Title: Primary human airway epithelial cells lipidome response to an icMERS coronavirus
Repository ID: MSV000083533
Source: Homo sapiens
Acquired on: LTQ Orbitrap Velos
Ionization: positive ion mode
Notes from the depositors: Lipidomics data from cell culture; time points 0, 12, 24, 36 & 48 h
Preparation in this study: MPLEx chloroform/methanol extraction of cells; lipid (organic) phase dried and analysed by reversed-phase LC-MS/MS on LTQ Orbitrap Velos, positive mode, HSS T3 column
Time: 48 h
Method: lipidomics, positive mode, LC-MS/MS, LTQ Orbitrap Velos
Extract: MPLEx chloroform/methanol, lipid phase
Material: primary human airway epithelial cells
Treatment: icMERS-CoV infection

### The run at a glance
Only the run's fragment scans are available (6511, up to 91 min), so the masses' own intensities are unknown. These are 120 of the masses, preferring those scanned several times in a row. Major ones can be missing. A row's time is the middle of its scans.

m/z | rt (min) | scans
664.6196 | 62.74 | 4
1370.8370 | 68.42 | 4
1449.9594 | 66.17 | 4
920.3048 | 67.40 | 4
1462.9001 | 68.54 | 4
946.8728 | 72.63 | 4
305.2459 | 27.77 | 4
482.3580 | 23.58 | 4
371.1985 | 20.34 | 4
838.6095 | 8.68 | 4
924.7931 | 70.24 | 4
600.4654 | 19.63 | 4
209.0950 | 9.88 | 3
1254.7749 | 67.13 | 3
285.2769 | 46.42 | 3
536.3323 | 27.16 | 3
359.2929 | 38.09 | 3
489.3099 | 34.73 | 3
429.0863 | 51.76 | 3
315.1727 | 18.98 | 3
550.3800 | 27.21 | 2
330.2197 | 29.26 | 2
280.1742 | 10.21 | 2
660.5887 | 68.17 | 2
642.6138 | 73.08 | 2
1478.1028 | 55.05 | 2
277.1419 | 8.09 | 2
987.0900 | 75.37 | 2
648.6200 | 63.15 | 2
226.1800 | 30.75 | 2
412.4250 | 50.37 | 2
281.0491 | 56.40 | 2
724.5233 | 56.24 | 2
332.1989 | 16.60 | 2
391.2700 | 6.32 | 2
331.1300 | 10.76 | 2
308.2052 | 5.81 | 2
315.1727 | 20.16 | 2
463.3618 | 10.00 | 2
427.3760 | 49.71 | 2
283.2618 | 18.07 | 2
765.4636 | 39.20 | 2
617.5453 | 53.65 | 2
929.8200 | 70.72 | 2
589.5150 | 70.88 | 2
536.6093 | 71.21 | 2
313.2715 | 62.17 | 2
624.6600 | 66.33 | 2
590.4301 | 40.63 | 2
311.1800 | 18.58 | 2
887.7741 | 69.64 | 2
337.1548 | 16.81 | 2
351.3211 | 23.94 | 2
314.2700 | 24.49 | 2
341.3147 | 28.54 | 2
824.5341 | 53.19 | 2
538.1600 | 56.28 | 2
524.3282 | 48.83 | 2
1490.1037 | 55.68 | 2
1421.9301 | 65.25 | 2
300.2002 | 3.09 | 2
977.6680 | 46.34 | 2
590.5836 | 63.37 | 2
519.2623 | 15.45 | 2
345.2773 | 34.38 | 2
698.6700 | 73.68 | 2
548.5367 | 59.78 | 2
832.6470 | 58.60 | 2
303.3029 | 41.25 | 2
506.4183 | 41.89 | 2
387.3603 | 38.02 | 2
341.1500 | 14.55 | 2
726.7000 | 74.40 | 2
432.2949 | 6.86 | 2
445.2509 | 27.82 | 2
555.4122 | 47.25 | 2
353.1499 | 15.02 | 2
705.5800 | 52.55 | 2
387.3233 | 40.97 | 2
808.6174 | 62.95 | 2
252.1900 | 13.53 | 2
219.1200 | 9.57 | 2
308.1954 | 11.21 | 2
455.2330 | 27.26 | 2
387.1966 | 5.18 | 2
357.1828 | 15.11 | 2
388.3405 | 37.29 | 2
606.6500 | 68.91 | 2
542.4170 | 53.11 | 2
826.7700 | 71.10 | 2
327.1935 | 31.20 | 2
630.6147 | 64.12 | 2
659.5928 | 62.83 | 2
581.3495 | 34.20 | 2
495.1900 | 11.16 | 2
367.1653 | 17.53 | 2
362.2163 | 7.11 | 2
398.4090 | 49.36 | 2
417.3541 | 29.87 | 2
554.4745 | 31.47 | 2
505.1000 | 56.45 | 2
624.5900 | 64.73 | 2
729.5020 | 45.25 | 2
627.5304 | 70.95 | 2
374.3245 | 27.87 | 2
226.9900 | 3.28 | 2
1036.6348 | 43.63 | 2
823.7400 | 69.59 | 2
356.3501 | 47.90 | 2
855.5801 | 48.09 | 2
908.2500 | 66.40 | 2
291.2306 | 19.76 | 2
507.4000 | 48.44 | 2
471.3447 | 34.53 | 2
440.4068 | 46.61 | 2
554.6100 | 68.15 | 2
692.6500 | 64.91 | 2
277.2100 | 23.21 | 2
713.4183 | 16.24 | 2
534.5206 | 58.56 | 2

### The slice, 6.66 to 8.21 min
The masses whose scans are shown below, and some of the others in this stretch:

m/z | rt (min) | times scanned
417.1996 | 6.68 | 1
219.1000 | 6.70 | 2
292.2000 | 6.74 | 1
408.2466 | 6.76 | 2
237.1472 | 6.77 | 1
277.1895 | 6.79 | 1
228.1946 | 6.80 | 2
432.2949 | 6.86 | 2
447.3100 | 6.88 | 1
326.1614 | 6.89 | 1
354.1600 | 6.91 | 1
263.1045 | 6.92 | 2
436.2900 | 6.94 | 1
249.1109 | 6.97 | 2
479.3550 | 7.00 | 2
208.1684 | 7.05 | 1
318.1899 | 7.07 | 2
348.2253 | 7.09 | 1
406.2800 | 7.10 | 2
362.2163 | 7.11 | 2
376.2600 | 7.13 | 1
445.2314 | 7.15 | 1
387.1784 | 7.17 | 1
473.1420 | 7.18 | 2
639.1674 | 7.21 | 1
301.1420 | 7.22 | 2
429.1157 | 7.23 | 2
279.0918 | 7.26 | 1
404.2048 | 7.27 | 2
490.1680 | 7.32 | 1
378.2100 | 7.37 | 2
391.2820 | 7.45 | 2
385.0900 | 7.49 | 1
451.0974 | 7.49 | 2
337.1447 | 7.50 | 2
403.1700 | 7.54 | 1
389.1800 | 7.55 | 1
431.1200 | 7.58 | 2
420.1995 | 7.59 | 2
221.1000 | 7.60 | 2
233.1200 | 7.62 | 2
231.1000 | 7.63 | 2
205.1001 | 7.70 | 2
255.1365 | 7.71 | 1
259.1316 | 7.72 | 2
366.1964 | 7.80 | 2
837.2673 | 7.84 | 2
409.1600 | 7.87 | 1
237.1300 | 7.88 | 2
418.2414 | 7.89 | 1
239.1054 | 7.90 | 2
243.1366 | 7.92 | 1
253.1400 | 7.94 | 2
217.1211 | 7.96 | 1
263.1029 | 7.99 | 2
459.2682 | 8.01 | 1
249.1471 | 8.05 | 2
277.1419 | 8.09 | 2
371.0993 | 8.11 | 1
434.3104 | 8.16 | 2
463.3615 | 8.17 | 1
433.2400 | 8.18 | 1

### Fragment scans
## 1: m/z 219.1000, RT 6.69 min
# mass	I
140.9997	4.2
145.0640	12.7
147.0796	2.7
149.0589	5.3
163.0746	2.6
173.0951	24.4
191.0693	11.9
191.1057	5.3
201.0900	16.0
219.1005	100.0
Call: The ion is C13H15O3+.
Peak assignments: 219.1005 C13H15O3+ precursor | 201.0900 C13H13O2+ loss of H2O | 191.1057 C12H15O2+ loss of CO | 191.0693 C11H11O3+ loss of C2H4 | 173.0951 C12H13O+ loss of CH2O2 | 163.0746 C10H11O2+ loss of C3H4O | 149.0589 C9H9O2+ loss of C4H6O | 147.0796 C10H11O+ loss of C3H4O2 | 145.0640 C10H9O+ loss of C3H6O2

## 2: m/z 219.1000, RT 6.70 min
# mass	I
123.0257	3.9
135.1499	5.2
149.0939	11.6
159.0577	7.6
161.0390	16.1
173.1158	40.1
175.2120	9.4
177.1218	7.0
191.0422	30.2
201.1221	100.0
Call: The ion is C13H15O3+. This scan alone may not settle the call. Some main peaks are unassigned, so the spectrum may be mixed.

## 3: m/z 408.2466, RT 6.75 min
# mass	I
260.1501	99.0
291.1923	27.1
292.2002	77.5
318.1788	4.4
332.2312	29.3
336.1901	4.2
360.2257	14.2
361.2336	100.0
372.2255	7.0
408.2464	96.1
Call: Ranked ion formulas (unconfirmed): C21H34N3O5+, score 0.55. The first would be C21H33N3O5 as [M+H]+. Under C21H34N3O5+: peaks explained: 372.2255 C21H30N3O3+, 360.2257 C20H30N3O3+, 336.1901 C17H26N3O4+, 332.2312 C19H30N3O2+, 318.1788 C17H24N3O3+, 292.2002 C16H26N3O2+.

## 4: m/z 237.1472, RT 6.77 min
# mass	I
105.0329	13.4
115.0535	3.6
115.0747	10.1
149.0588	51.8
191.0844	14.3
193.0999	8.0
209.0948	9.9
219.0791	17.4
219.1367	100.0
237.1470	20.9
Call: Ion C14H21O3+, likely [M+H]+ of C14H20O3; structure open. Likely class: Organooxygen compounds.
Peak assignments: 237.1470 C14H21O3+ precursor | 219.1367 C14H19O2+ loss of H2O | 149.0588 C9H9O2+ loss of C5H12O | 115.0747 C6H11O2+ | 105.0329 C7H5O+

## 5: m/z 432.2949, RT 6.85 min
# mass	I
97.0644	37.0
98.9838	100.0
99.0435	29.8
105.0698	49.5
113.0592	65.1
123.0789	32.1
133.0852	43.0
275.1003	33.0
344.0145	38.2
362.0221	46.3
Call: Small ions: 133.0852 C6H13O3+, 113.0592 C6H9O2+, 105.0698 C8H9+, 97.0644 C6H9O+. Commonly read as 133.0852 (polyethylene glycol unit), though other structures fit.

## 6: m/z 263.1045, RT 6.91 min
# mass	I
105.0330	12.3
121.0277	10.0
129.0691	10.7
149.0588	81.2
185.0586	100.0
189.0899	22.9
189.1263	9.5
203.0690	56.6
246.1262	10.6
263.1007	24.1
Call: Precursor loses C6H6 to 185.0586. Small ions: 129.0691 C10H9+.

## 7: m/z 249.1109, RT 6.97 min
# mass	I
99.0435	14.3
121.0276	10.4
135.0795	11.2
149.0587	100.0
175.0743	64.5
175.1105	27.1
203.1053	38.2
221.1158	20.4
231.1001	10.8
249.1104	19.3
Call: The ion is C14H17O4+.
Peak assignments: 249.1104 C14H17O4+ precursor | 231.1001 C14H15O3+ loss of H2O | 221.1158 C13H17O3+ loss of CO | 203.1053 C13H15O2+ loss of CH2O2 | 175.1105 C12H15O+ loss of C2H2O3 | 175.0743 C11H11O2+ loss of C3H6O2 | 149.0587 C9H9O2+ | 135.0795 C9H11O+ | 121.0276 C7H5O2+ | 99.0435 C5H7O2+

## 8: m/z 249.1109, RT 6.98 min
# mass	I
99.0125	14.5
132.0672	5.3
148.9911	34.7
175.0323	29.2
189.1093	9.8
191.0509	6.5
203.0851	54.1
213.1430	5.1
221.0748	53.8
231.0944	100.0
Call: The ion is C14H17O4+. This scan alone may not settle the call. Some main peaks are unassigned, so the spectrum may be mixed.

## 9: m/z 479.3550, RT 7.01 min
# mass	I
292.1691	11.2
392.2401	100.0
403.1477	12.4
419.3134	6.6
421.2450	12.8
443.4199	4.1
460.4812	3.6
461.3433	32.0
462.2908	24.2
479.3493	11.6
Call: Ranked ion formulas (unconfirmed): C25H51O8+, score 0.57; C26H47N4O4+, score 0.23. The first would be C25H50O8 as [M+H]+. Precursor loses H2O to 461.3433.

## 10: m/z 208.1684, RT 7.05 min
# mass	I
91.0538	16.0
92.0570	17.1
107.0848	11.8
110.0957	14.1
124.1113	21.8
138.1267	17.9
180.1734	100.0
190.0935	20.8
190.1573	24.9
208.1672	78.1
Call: The ion is C13H22NO+.
Peak assignments: 208.1672 C13H22NO+ precursor | 190.1573 C13H20N+ loss of H2O | 180.1734 C12H22N+ loss of CO | 138.1267 C9H16N+ loss of C4H6O | 124.1113 C8H14N+ loss of C5H8O | 110.0957 C7H12N+ loss of C6H10O | 107.0848 C8H11+ | 91.0538 C7H7+

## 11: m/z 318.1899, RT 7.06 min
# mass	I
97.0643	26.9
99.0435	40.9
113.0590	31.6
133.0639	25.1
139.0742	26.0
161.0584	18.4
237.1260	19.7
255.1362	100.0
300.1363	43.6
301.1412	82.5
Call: Ion formula probably C15H28NO6+. This spectrum alone may not be enough to confirm it.

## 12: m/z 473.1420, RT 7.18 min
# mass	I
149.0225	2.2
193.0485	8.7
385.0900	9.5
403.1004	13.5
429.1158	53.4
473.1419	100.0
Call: Tentatively O=C1OCCOCCOC(=O)c2cccc(c2)C(=O)OCCOCCOC(=O)c2cccc1c2 or a related isomer (C24H24O10, [M+H]+).
Peak assignments: 473.1419 C24H25O10+ precursor | 429.1158 C22H21O9+ loss of C2H4O | 403.1004 C20H19O9+ loss of C4H6O | 385.0900 C20H17O8+ loss of C4H8O2 | 193.0485 C10H9O4+ | 149.0225 C8H5O3+

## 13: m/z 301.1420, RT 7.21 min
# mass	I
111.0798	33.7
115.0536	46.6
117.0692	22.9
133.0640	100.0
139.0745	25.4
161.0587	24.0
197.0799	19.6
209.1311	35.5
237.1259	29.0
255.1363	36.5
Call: The ion is C18H21O4+.
Peak assignments: 255.1363 C17H19O2+ loss of CH2O2 | 237.1259 C17H17O+ loss of CH2O2 + H2O | 209.1311 C16H17+ loss of C2H4O4 | 197.0799 C10H13O4+ | 161.0587 C10H9O2+ | 139.0745 C8H11O2+ | 133.0640 C9H9O+ | 117.0692 C9H9+ | 115.0536 C9H7+ | 111.0798 C7H11O+

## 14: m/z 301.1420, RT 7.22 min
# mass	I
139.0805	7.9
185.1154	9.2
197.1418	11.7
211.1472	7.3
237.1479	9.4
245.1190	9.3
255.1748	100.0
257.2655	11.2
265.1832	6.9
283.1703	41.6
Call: The ion is C18H21O4+. This scan alone may not settle the call. Some main peaks are unassigned, so the spectrum may be mixed.

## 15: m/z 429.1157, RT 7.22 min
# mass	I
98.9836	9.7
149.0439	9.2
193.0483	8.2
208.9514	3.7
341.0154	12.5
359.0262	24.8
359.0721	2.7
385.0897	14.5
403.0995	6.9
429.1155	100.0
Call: Reads as siloxane background ion.

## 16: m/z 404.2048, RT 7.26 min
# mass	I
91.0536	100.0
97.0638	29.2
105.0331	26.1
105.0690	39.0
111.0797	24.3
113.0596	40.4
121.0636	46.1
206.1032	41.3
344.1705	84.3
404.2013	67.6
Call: Small ions: 113.0596 C6H9O2+, 105.0690 C8H9+, 91.0536 C7H7+. Commonly read as 91.0536 (benzyl or tropylium), though other structures fit.

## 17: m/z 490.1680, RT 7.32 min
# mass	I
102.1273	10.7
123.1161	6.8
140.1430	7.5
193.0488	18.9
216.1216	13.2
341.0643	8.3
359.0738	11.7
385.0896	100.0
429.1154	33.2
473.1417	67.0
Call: Ion C24H28NO10+, likely [M+NH4]+ of C24H24O10; structure open.
Ranked candidates for C24H24O10 [M+NH4]+: O=C1OCCOCCOC(=O)c2ccc(cc2)C(=O)OCCOCCOC(=O)c2ccc1cc2 (13%) | O=C1OCCOCCOCCOC(=O)c2ccc(cc2)C(=O)OCCOC(=O)c2ccc1cc2 (in silico) (3%) | something else (84%)
Peak assignments: 473.1417 C24H25O10+ loss of NH3 | 429.1154 C22H21O9+ loss of C2H7NO | 385.0896 C20H17O8+ | 359.0738 C18H15O8+ | 341.0643 C18H13O7+ | 216.1216 C10H18NO4+ | 193.0488 C10H9O4+ | 123.1161 C9H15+

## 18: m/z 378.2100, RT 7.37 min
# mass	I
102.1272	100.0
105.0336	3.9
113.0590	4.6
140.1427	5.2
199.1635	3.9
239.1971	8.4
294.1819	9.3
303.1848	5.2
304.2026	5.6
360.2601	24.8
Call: Ranked ion formulas (unconfirmed): C17H32NO8+, score 0.36. Small ions: 140.1427 C9H18N+, 102.1272 C6H16N+.

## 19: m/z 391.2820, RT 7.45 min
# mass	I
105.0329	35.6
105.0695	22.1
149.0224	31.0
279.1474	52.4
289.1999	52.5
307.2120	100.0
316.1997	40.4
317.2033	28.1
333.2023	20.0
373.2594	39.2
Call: Small ions: 105.0695 C8H9+.

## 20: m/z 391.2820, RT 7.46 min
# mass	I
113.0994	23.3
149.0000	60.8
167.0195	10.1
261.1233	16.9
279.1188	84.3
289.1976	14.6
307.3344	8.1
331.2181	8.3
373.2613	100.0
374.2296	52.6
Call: Ion formula probably C24H39O4+. Some main peaks are unassigned, so the spectrum may be mixed.

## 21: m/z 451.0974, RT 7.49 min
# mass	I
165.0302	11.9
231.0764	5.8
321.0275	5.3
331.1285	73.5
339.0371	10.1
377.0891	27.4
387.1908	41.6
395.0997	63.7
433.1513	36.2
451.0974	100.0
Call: Ion formula probably C22H20NaO9+. Another ion of the same compound would help confirm this.

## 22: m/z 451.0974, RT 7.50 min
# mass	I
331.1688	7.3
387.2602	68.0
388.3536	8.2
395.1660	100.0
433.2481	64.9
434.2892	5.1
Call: Ion formula probably C22H20NaO9+. Another ion of the same compound would help confirm this. Some main peaks are unassigned, so the spectrum may be mixed.

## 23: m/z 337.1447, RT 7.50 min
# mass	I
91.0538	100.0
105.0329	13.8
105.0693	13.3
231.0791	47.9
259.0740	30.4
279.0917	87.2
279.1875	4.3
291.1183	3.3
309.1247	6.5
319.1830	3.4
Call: Small ions: 105.0693 C8H9+, 91.0538 C7H7+. Commonly read as 91.0538 (benzyl or tropylium), though other structures fit.

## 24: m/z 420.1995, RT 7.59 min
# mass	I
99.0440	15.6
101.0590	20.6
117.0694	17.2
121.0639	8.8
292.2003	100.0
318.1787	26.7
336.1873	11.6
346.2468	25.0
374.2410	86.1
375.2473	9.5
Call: Small ions: 117.0694 C9H9+, 99.0440 C5H7O2+.

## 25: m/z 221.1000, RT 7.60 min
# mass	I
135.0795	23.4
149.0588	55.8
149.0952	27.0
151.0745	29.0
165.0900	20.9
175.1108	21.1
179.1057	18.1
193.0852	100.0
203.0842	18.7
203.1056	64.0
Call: Unassigned.

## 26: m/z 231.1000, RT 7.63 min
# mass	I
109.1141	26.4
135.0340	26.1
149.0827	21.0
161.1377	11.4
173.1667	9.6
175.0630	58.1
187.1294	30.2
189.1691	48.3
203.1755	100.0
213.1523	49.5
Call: The ion is C14H15O3+. This scan alone may not settle the call. Some main peaks are unassigned, so the spectrum may be mixed.

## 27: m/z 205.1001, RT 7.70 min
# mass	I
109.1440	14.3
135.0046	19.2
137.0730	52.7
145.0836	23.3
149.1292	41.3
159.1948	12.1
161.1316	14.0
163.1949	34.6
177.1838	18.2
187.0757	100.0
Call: Ion formula probably C16H13+. Another ion of the same compound would help confirm this. Some main peaks are unassigned, so the spectrum may be mixed.

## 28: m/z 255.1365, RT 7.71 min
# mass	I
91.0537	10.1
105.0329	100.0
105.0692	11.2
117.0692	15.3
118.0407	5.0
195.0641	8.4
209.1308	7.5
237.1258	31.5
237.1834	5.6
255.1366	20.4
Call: The ion is C17H19O2+.
Peak assignments: 255.1366 C17H19O2+ precursor | 237.1258 C17H17O+ loss of H2O | 209.1308 C16H17+ loss of CH2O2 | 117.0692 C9H9+ | 105.0692 C8H9+ | 105.0329 C7H5O+ | 91.0537 C7H7+

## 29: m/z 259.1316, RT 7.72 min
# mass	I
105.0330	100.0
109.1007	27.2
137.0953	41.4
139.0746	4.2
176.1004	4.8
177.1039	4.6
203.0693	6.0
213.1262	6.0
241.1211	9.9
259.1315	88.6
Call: The ion is C16H19O3+.
Peak assignments: 259.1315 C16H19O3+ precursor | 241.1211 C16H17O2+ loss of H2O | 213.1262 C15H17O+ loss of CH2O2 | 203.0693 C12H11O3+ loss of C4H8 | 139.0746 C8H11O2+ | 137.0953 C9H13O+ | 109.1007 C8H13+ | 105.0330 C7H5O+

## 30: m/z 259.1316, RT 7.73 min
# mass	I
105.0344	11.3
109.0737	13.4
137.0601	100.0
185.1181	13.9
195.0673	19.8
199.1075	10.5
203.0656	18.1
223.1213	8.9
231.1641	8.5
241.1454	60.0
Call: The ion is C16H19O3+. This scan alone may not settle the call.

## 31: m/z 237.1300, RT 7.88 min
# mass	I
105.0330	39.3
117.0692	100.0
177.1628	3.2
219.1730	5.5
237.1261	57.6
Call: Ranked ion formulas (unconfirmed): C14H21OS+, score 0.47. Small ions: 117.0692 C9H9+.

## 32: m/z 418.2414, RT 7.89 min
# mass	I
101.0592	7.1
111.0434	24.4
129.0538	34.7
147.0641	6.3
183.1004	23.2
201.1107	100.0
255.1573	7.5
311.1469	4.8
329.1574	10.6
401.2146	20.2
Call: Level 3: C20H32O8 | [M+NH4]+ | (AA-BD)2 cylic or isomer | O=C1CCCCC(=O)OCCCCOC(=O)CCCCC(=O)OCCCCO1.
Peak assignments: 401.2146 C20H33O8+ loss of NH3 | 255.1573 C14H23O4+ | 201.1107 C10H17O4+ | 183.1004 C10H15O3+ | 147.0641 C6H11O4+ | 129.0538 C6H9O3+ | 111.0434 C6H7O2+ | 101.0592 C5H9O2+

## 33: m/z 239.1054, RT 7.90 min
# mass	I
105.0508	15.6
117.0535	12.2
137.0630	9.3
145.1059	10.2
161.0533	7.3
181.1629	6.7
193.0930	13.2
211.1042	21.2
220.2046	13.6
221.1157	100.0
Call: The ion is C16H15O2+. This scan alone may not settle the call. Some main peaks are unassigned, so the spectrum may be mixed.

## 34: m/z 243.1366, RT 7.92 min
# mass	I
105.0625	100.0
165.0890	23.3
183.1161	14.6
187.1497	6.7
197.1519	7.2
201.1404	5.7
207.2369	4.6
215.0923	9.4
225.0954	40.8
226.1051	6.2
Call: Precursor loses C2H4O2 to 183.1161, C6H6 to 165.0890.

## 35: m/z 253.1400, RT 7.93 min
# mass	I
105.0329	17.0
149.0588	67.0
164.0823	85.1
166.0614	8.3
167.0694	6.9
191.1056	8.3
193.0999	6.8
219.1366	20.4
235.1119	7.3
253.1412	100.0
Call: Ion formula probably C14H21O4+.
Peak assignments: 253.1412 C14H21O4+ precursor | 191.1056 C12H15O2+ loss of C2H6O2 | 167.0694 C9H11O3+ loss of C5H10O | 164.0823 C10H12O2+• | 149.0588 C9H9O2+ | 105.0329 C7H5O+

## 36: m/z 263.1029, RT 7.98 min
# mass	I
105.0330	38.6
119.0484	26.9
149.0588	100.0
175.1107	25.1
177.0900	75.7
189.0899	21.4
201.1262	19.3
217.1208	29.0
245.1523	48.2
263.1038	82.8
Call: Ion formula probably C13H20KO3+.
Peak assignments: 263.1038 C13H20KO3+ precursor | 177.0900 C11H13O2+ | 175.1107 C12H15O+ | 149.0588 C9H9O2+ | 119.0484 C8H7O+ | 105.0330 C7H5O+

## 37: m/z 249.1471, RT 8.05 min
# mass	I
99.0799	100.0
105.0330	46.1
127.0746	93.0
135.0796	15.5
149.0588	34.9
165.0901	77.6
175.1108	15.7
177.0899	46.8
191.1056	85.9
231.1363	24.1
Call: The ion is C15H21O3+.
Peak assignments: 231.1363 C15H19O2+ loss of H2O | 191.1056 C12H15O2+ loss of C3H6O | 177.0899 C11H13O2+ loss of C4H8O | 175.1108 C12H15O+ loss of C3H6O2 | 165.0901 C10H13O2+ loss of C5H8O | 149.0588 C9H9O2+ | 135.0796 C9H11O+ | 127.0746 C7H11O2+ | 105.0330 C7H5O+ | 99.0799 C6H11O+

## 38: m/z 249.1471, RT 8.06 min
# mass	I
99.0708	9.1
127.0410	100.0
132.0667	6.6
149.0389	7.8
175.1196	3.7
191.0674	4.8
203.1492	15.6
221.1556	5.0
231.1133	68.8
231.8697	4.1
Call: The ion is C15H21O3+. This scan alone may not settle the call. Some main peaks are unassigned, so the spectrum may be mixed.

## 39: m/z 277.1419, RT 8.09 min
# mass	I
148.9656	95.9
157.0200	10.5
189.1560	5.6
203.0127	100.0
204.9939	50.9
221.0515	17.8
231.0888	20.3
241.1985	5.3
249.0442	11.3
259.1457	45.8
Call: The ion is C16H21O4+. This scan alone may not settle the call. Some main peaks are unassigned, so the spectrum may be mixed.

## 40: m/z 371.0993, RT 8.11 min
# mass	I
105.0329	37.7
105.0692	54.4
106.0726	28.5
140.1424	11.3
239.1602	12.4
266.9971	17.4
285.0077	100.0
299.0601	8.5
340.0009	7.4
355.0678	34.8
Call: Small ions: 140.1424 C9H18N+, 105.0692 C8H9+.

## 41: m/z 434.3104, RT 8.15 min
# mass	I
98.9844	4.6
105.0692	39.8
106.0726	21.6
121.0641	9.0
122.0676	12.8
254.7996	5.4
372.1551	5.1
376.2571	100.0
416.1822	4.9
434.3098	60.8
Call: Small ions: 105.0692 C8H9+.

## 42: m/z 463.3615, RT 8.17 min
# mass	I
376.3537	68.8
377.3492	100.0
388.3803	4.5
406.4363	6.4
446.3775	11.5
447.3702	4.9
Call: Ranked ion formulas (unconfirmed): C26H47N4O3+, score 0.09.

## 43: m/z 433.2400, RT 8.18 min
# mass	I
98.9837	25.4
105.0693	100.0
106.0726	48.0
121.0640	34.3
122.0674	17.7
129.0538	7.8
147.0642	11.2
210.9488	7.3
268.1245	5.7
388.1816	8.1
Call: Ion C24H34NO6+, likely [M+NH4]+ of C24H30O6; structure open. The selected precursor is its M+1 isotope peak.

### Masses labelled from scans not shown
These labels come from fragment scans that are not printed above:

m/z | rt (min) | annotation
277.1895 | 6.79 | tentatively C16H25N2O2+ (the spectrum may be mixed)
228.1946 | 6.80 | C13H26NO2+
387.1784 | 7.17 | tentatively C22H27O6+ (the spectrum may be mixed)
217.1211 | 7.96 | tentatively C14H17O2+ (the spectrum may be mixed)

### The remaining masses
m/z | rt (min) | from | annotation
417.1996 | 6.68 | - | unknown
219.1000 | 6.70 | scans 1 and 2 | C13H15O3+
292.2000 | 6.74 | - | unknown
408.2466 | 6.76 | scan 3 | unknown
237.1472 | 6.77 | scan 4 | probably C14H20O3 [M+H]+
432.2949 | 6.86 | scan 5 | unknown
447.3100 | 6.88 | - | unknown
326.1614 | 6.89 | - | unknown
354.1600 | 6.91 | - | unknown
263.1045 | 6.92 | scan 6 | unknown
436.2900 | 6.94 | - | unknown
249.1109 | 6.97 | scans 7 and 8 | C14H17O4+
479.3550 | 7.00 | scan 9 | unknown
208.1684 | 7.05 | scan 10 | C13H22NO+
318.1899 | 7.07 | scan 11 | tentatively C15H28NO6+
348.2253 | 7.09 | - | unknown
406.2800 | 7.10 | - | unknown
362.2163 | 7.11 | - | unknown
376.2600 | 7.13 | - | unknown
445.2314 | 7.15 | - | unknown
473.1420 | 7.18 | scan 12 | tentatively O=C1OCCOCCOC(=O)c2cccc(c2)C(=O)OCCOCCOC(=O)c2cccc1c2 or an isomer, C24H24O10 [M+H]+, usually a lab contaminant
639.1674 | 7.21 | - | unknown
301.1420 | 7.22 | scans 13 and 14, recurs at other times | C18H21O4+ (perhaps background, or a peak's tail)
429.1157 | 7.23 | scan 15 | probably a siloxane background ion
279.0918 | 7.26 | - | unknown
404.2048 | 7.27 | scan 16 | unknown
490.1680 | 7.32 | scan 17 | probably C24H24O10 [M+NH4]+
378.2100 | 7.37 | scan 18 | unknown
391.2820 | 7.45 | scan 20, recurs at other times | tentatively C24H39O4+ (the spectrum may be mixed) (perhaps background, or a peak's tail)
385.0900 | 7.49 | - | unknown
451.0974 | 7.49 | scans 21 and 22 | tentatively C22H20NaO9+
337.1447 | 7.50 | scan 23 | unknown
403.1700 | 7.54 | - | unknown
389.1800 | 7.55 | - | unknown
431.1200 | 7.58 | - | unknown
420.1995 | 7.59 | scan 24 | unknown
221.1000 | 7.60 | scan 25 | unknown
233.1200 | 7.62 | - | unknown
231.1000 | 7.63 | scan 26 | probably C14H15O3+ (the spectrum may be mixed)
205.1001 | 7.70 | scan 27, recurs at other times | tentatively C16H13+ (the spectrum may be mixed) (perhaps background, or a peak's tail)
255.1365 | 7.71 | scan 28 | C17H19O2+
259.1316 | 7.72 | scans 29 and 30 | C16H19O3+
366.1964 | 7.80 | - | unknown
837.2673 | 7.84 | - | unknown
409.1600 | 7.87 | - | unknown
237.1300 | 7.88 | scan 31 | unknown
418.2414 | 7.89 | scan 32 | tentatively (AA-BD)2 cylic or an isomer, C20H32O8 [M+NH4]+, usually a lab contaminant
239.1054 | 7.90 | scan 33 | probably C16H15O2+ (the spectrum may be mixed)
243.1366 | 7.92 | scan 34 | unknown
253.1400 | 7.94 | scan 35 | tentatively C14H21O4+
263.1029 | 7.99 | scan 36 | tentatively C13H20KO3+
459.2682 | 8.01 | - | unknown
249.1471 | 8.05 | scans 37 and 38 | C15H21O3+
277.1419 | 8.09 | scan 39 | probably C16H21O4+ (the spectrum may be mixed)
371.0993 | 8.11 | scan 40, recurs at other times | unknown (perhaps background, or a peak's tail)
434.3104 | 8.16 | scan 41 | unknown
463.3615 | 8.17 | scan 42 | unknown
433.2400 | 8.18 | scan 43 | perhaps an isotope peak of C24H34NO6+